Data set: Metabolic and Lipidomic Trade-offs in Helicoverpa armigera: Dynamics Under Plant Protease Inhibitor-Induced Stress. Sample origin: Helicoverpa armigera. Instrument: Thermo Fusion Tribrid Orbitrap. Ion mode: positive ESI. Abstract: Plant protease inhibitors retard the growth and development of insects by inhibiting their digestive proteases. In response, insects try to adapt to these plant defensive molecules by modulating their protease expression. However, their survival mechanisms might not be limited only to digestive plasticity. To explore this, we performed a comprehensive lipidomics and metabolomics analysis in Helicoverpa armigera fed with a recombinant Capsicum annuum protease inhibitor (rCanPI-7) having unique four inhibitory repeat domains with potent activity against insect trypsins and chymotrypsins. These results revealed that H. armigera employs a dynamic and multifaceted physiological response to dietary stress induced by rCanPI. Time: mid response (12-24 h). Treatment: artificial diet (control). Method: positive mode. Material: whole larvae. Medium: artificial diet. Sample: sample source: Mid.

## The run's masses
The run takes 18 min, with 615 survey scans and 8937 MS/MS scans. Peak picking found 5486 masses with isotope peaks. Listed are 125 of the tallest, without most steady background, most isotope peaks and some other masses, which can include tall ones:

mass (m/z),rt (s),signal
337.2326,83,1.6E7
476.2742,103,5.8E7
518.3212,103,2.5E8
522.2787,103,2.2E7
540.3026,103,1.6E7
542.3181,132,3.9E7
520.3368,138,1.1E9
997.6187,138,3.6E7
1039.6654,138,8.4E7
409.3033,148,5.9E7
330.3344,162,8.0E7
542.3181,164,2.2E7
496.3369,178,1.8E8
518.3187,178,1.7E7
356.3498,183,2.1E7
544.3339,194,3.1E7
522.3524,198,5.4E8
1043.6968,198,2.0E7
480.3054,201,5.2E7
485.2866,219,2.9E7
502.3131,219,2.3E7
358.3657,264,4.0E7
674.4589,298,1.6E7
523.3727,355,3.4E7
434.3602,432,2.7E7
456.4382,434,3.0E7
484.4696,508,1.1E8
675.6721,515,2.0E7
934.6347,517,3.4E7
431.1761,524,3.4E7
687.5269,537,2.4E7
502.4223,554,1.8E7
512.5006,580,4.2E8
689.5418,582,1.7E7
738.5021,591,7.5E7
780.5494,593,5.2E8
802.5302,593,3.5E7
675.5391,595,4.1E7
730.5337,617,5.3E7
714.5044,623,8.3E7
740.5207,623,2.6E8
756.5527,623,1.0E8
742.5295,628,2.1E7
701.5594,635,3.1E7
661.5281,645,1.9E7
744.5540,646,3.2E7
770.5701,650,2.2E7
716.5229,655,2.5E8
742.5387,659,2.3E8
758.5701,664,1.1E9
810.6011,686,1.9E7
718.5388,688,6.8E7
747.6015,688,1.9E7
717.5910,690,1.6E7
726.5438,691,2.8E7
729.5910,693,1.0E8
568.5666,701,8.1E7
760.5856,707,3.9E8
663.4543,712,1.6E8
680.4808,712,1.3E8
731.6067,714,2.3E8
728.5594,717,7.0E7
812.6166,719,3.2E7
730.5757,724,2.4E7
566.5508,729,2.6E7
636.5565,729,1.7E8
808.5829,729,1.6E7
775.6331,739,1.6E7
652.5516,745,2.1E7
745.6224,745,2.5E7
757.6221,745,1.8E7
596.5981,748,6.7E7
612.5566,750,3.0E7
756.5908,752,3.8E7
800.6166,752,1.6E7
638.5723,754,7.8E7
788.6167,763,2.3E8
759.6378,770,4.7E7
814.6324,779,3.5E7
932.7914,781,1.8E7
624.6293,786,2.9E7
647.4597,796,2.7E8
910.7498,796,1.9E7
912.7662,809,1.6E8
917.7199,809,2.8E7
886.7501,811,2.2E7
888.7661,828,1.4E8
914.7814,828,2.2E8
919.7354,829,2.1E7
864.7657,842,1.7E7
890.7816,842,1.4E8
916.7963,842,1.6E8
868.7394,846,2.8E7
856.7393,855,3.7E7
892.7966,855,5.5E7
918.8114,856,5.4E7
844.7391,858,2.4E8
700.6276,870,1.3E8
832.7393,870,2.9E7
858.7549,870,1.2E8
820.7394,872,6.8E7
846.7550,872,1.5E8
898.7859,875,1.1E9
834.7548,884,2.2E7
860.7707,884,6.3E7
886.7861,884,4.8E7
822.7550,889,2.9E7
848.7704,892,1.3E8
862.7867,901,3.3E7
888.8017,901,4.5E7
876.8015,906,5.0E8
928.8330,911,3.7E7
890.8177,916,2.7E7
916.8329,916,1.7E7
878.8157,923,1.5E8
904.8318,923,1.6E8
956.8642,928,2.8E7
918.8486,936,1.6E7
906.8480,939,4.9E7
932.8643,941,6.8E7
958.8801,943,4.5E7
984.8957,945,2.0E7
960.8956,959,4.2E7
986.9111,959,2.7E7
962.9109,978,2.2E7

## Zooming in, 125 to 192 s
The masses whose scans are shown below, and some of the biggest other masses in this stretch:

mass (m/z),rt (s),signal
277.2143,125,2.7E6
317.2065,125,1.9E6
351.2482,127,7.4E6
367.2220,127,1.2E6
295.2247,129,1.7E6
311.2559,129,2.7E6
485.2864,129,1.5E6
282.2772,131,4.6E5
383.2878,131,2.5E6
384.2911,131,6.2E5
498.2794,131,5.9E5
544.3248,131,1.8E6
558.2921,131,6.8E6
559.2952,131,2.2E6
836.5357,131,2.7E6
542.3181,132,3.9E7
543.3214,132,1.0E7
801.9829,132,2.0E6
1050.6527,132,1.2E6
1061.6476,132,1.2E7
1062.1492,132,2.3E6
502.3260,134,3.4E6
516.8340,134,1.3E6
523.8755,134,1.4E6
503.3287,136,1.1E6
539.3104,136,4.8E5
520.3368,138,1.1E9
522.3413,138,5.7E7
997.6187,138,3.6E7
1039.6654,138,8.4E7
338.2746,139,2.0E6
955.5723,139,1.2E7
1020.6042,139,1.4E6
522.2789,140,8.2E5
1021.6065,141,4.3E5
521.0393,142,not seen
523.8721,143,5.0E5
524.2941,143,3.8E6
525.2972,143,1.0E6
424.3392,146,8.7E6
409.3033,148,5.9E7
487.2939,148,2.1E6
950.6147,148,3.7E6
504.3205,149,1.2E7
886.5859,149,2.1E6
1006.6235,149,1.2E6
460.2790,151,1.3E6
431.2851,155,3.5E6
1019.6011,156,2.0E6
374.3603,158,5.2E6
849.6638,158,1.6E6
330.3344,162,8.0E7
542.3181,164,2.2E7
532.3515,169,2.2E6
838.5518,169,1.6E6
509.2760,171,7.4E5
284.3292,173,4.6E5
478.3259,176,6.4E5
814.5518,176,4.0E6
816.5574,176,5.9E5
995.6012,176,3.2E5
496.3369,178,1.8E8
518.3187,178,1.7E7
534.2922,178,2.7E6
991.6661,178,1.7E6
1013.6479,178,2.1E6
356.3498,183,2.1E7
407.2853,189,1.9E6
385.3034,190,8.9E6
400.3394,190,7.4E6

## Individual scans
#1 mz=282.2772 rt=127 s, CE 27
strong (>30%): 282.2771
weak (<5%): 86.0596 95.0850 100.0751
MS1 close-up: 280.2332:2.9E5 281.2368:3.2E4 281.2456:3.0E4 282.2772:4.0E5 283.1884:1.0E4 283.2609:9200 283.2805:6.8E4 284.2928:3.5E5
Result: Ion formula probably C18H36NO+.
Peak assignments: m/z 86.0596 C4H8NO+; m/z 95.0850 C7H11+; m/z 100.0751 C5H10NO+; m/z 282.2771 C18H36NO+ (precursor)

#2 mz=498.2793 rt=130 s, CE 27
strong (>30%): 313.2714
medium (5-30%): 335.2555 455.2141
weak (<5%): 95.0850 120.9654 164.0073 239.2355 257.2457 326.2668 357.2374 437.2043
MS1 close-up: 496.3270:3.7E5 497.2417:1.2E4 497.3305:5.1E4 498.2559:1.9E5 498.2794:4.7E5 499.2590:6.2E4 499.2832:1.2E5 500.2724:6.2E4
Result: Ion formula C22H45NO9P+; adduct and structure open. A better scan would help confirm this.
Peak assignments: m/z 313.2714 C19H37O3+; m/z 335.2555 C21H35O3+

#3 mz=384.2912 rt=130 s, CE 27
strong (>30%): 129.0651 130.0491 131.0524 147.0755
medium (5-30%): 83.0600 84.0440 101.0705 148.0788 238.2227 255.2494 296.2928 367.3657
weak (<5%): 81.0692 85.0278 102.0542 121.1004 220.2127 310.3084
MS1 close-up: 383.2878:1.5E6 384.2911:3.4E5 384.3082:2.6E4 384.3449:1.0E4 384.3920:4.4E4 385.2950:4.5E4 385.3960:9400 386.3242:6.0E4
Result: Low-mass fragments fit 130.0491 C5H8NO3+, 101.0705 C4H9N2O+, 84.0440 C4H6NO+, 83.0600 C4H7N2+. Commonly read as 84.0440 (glutamate or glutamine fragment), though other structures fit.

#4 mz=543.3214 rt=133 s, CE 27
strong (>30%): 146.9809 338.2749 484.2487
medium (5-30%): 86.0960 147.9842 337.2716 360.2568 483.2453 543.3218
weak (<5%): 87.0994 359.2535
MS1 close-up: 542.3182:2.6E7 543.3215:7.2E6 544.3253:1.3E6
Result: Probably LPC 18:2, C26H50NO7P, as [M+Na]+. The selected precursor is its M+1 isotope peak.

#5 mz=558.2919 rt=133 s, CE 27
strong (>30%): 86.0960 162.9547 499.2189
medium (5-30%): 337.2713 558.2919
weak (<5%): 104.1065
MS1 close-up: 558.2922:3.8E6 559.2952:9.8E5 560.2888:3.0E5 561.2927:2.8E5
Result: Likely formula C26H50NO7P ([M+K]+, ion C26H50KNO7P+).
Peak assignments: m/z 86.0960 C5H12N+; m/z 162.9547 C2H5KO4P+; m/z 337.2713 C21H37O3+; m/z 499.2189 C23H41KO7P+; m/z 558.2919 C26H50KNO7P+ (precursor)

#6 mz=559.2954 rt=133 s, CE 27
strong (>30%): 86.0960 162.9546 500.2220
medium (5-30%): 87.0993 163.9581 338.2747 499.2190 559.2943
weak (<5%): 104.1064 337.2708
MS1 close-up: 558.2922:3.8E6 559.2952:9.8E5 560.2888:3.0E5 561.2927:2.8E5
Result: Tentatively the lipid LPC 18:2 or its isomer PC O-18:2 (C26H50NO7P, [M+K]+). The selected precursor is its M+1 isotope peak.

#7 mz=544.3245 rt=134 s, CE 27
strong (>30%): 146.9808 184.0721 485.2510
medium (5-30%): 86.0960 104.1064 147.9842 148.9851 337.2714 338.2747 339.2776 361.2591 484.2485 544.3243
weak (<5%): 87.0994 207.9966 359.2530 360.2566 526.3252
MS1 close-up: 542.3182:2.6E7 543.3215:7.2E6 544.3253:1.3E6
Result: Losses from the precursor: C3H9N to 485.2510. Low-mass fragments fit 104.1064 C5H14NO+, 86.0960 C5H12N+.

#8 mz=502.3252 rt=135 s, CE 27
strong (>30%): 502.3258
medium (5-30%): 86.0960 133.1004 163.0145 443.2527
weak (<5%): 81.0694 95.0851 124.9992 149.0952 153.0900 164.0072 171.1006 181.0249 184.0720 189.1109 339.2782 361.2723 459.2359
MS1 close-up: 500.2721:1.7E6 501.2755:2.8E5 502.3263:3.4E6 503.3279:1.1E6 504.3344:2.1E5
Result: Tentatively the lipid LPC 18:2 (C26H50NO7P, [M+H-H2O]+).
Peak assignments: m/z 81.0694 C6H9+; m/z 86.0960 C5H12N+; m/z 95.0851 C7H11+; m/z 124.9992 C2H6O4P+; m/z 133.1004 C10H13+; m/z 149.0952 C10H13O+; m/z 153.0900 C9H13O2+; m/z 163.0145 C5H8O4P+; m/z 171.1006 C9H15O3+; m/z 181.0249 C5H10O5P+; m/z 184.0720 C5H15NO4P+; m/z 361.2723 C23H37O3+; m/z 443.2527 C23H40O6P+; m/z 502.3258 C26H49NO6P+ (precursor)

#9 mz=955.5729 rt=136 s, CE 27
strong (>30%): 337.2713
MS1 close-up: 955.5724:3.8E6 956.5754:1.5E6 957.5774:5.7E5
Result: Ion formula probably C46H89N2O14P2+. Class: Glycerophospholipids.
Peak assignments: m/z 337.2713 C21H37O3+

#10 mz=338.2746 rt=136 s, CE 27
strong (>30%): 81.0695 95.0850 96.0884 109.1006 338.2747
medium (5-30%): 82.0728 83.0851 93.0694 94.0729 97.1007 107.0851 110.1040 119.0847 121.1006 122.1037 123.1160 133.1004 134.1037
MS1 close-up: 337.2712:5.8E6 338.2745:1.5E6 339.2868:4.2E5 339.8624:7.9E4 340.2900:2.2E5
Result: Tentatively the lipid MG 18:2 (C21H38O4, [M+H-H2O]+). The selected precursor is its M+1 isotope peak.

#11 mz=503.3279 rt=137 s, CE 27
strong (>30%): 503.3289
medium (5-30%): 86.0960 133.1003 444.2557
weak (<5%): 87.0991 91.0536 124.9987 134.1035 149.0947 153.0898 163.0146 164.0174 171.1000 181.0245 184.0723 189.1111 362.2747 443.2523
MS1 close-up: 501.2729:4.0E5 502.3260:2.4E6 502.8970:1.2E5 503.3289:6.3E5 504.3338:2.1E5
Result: Low-mass fragments fit 133.1003 C10H13+, 86.0960 C5H12N+.

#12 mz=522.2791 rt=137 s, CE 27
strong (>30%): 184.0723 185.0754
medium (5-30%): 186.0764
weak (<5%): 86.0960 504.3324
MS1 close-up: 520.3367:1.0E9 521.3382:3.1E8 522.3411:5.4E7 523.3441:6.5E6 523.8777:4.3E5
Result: Probably LPS 18:2, C24H44NO9P, as [M+H]+. A better scan would help confirm this. The spectrum may be mixed.
Peak assignments: m/z 184.0723 C5H15NO4P+

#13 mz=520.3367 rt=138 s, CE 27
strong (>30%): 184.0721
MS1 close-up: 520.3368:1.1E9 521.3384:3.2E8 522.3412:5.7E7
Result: Probably LPC 18:2, C26H50NO7P, as [M+H]+.
Peak assignments: m/z 184.0721 C5H15NO4P+

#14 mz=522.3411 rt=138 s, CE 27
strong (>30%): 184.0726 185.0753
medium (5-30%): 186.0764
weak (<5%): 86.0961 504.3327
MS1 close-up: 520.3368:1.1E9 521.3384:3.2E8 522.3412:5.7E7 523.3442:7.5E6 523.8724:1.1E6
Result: Tentatively the lipid LPC 18:2 (C26H50NO7P, [M+H]+). The selected precursor is its M+2 isotope peak.

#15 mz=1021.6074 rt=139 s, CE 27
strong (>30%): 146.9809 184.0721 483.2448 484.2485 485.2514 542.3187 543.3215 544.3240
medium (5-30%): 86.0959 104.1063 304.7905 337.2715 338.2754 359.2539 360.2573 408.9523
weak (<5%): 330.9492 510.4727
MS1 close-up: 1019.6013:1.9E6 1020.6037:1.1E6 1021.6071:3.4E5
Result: Low-mass fragments fit 104.1063 C5H14NO+, 86.0959 C5H12N+.

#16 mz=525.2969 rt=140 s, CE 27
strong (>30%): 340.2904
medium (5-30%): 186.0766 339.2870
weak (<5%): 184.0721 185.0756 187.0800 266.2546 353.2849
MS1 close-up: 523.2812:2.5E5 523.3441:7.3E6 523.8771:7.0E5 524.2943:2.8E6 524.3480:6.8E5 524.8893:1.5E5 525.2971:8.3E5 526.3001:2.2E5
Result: Ion formula probably C26H47NaO7P+. Another ion of the same compound would help confirm this.

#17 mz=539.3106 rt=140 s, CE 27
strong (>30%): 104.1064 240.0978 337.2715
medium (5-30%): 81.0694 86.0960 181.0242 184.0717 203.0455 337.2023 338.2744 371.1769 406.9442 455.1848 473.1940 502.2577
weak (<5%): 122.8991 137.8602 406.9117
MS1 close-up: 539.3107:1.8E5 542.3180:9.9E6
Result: Ion formula probably C24H48N2O9P+. Another ion of the same compound would help confirm this.
Peak assignments: m/z 81.0694 C6H9+; m/z 86.0960 C5H12N+; m/z 104.1064 C5H14NO+; m/z 184.0717 C5H15NO4P+; m/z 240.0978 C8H19NO5P+; m/z 337.2715 C21H37O3+

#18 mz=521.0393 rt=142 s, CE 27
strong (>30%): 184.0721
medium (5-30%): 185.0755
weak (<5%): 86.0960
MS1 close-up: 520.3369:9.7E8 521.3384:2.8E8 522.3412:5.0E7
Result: Tentative formulas, best first: C12H18N4O17P+ 0.09.

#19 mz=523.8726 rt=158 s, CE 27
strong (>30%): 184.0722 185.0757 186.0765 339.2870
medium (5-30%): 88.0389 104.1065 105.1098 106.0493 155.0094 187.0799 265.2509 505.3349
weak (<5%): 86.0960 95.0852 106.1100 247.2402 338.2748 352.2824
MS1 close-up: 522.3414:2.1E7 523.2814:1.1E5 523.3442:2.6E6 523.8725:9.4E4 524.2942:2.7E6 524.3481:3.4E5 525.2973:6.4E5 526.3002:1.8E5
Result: Low-mass fragments fit 106.0493 C3H8NO3+, 104.1065 C5H14NO+, 88.0389 C3H6NO2+. Commonly read as 104.1065 (choline), though other structures fit. The spectrum may be mixed.

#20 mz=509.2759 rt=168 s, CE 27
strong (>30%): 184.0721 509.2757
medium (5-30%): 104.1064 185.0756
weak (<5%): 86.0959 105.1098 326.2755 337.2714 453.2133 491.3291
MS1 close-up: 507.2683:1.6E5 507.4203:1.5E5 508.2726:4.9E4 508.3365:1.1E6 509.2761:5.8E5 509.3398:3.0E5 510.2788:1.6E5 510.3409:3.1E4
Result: Losses from the precursor: C4H8 to 453.2133. Low-mass fragments fit 104.1064 C5H14NO+. Commonly read as 104.1064 (choline), though other structures fit.

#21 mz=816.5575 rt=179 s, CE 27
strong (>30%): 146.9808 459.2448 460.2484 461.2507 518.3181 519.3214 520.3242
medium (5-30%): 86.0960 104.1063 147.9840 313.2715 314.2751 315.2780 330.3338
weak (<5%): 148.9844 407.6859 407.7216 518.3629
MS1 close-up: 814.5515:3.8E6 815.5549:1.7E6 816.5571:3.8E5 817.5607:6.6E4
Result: Low-mass fragments fit 104.1063 C5H14NO+, 86.0960 C5H12N+. Commonly read as 86.0960 (leucine or isoleucine immonium), though other structures fit.

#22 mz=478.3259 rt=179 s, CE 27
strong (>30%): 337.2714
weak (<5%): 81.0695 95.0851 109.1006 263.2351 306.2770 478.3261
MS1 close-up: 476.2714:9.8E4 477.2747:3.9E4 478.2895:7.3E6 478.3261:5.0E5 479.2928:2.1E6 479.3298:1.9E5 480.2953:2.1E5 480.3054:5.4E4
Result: Ion formula probably C24H49NO6P+. The spectrum may be mixed.
Peak assignments: m/z 337.2714 C21H37O3+; m/z 478.3261 C24H49NO6P+ (precursor)

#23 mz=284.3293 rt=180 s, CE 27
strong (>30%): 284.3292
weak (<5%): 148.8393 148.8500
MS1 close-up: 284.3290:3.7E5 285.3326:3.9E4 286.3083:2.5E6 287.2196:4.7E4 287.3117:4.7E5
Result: Ion formula C19H42N+; adduct and structure open. A better scan would help confirm this.

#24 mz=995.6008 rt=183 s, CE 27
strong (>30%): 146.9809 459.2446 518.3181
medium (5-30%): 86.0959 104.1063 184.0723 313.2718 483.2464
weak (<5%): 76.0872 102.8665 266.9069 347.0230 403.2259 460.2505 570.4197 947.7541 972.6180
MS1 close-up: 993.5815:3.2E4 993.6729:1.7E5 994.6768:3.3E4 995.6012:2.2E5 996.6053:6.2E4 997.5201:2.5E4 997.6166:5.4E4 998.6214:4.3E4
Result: Low-mass fragments fit 104.1063 C5H14NO+, 86.0959 C5H12N+.

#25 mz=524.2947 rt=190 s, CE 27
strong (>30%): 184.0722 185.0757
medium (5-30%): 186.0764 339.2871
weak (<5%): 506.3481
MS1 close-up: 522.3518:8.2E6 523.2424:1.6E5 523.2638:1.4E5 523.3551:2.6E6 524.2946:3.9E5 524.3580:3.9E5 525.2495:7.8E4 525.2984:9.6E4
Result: Likely formula C24H46NO9P ([M+H]+, ion C24H47NO9P+). A better scan would help confirm this. The spectrum may be mixed.
Peak assignments: m/z 184.0722 C5H15NO4P+; m/z 339.2871 C21H39O3+

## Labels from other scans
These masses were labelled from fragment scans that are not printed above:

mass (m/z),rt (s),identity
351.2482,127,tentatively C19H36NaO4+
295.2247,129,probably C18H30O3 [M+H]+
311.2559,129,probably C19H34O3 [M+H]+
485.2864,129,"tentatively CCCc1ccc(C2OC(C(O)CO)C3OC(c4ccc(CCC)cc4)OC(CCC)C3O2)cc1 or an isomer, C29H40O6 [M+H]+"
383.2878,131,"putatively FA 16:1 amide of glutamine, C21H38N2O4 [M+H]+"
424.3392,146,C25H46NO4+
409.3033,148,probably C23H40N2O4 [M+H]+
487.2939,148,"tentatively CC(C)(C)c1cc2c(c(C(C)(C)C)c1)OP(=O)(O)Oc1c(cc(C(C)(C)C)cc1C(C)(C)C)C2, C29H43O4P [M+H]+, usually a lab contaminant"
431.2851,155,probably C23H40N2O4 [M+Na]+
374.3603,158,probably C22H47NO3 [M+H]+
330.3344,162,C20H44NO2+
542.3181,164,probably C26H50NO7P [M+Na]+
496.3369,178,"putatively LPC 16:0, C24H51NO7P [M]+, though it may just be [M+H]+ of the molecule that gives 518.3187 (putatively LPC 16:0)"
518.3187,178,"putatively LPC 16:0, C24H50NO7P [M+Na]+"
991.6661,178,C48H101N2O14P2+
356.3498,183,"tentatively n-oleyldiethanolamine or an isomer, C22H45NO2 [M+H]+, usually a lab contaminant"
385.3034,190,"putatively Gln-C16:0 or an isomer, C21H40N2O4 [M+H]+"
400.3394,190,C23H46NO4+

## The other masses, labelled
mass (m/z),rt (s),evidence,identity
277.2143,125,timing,probably [M+H-H2O]+ of the molecule that gives 295.2247 (C18H30O3)
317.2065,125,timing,probably [M+Na]+ of the molecule that gives 295.2247 (C18H30O3)
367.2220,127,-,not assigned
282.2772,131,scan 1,tentatively C18H36NO+
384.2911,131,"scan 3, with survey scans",probably an isotope peak of 383.2878
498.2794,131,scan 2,probably C22H45NO9P+
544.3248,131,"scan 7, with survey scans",probably an isotope peak of 542.3181
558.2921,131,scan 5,probably C26H50NO7P [M+K]+
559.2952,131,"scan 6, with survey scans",probably an isotope peak of 558.2921
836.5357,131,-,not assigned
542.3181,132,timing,probably [M+Na]+ of the molecule that gives 520.3368 (likely LPC 18:2)
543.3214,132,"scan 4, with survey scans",probably an isotope peak of 542.3181
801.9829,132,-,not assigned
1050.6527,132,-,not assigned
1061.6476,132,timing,probably [2M+Na]+ of the molecule that gives 520.3368 (likely LPC 18:2)
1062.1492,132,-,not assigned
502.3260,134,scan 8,"tentatively LPC 18:2, C26H50NO7P [M+H-H2O]+"
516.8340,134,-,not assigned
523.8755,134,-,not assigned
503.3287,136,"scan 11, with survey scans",probably an isotope peak of 502.3260
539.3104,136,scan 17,tentatively C24H48N2O9P+
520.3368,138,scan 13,"likely LPC 18:2, C26H50NO7P [M+H]+"
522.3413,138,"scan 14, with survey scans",probably an isotope peak of 520.3368
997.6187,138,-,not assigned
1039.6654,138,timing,probably [2M+H]+ of the molecule that gives 520.3368 (likely LPC 18:2)
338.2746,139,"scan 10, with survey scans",probably an isotope peak of 337.2713
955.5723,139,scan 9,tentatively C46H89N2O14P2+
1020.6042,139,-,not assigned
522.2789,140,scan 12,"likely LPS 18:2, C24H44NO9P [M+H]+ (the spectrum may be mixed)"
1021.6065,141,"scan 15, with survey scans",probably an isotope peak of 1020.6042
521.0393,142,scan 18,not assigned
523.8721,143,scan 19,not assigned
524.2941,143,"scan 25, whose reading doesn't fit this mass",not assigned
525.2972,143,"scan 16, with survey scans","probably an isotope peak of 524.2941, and not the ion that its scan alone suggests"
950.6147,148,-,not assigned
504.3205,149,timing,"probably [M+NH4]+ of the molecule that gives 487.2939 (C29H43O4P), usually a lab contaminant"
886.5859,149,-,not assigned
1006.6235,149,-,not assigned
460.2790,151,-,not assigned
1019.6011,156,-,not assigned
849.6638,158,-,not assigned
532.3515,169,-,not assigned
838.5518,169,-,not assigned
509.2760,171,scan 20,not assigned
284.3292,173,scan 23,probably C19H42N+
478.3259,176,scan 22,tentatively C24H49NO6P+ (the spectrum may be mixed)
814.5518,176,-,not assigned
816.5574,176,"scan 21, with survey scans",probably an isotope peak of 814.5518
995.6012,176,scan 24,not assigned
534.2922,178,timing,probably [M+K]+ of the molecule that gives 518.3187 (putatively LPC 16:0)
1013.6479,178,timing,probably [2M+Na]+ of the molecule that gives 518.3187 (putatively LPC 16:0)
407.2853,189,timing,probably [M+Na]+ of the molecule that gives 385.3034 (putatively Gln-C16:0 or an isomer)

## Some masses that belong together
- At 129 s, 3 masses probably come from one molecule, C18H30O3: 295.2247 [M+H]+, 317.2065 [M+Na]+ and 277.2143 [M+H-H2O]+.
- At 138 s, 4 masses probably come from one molecule, likely LPC 18:2 (C26H50NO7P): 520.3368 [M+H]+, 542.3181 [M+Na]+, 1039.6654 [2M+H]+ and 1061.6476 [2M+Na]+.
- At 148 s, 2 masses probably come from one molecule, tentatively CC(C)(C)c1cc2c(c(C(C)(C)C)c1)OP(=O)(O)Oc1c(cc(C(C)(C)C)cc1C(C)(C)C)C2 (C29H43O4P), usually a lab contaminant: 487.2939 [M+H]+ and 504.3205 [M+NH4]+.
- At 178 s, 3 masses probably come from one molecule, putatively LPC 16:0 (C24H50NO7P): 518.3187 [M+Na]+, 534.2922 [M+K]+ and 1013.6479 [2M+Na]+.
- At 190 s, 2 masses probably come from one molecule, putatively Gln-C16:0 or an isomer (C21H40N2O4): 385.3034 [M+H]+ and 407.2853 [M+Na]+.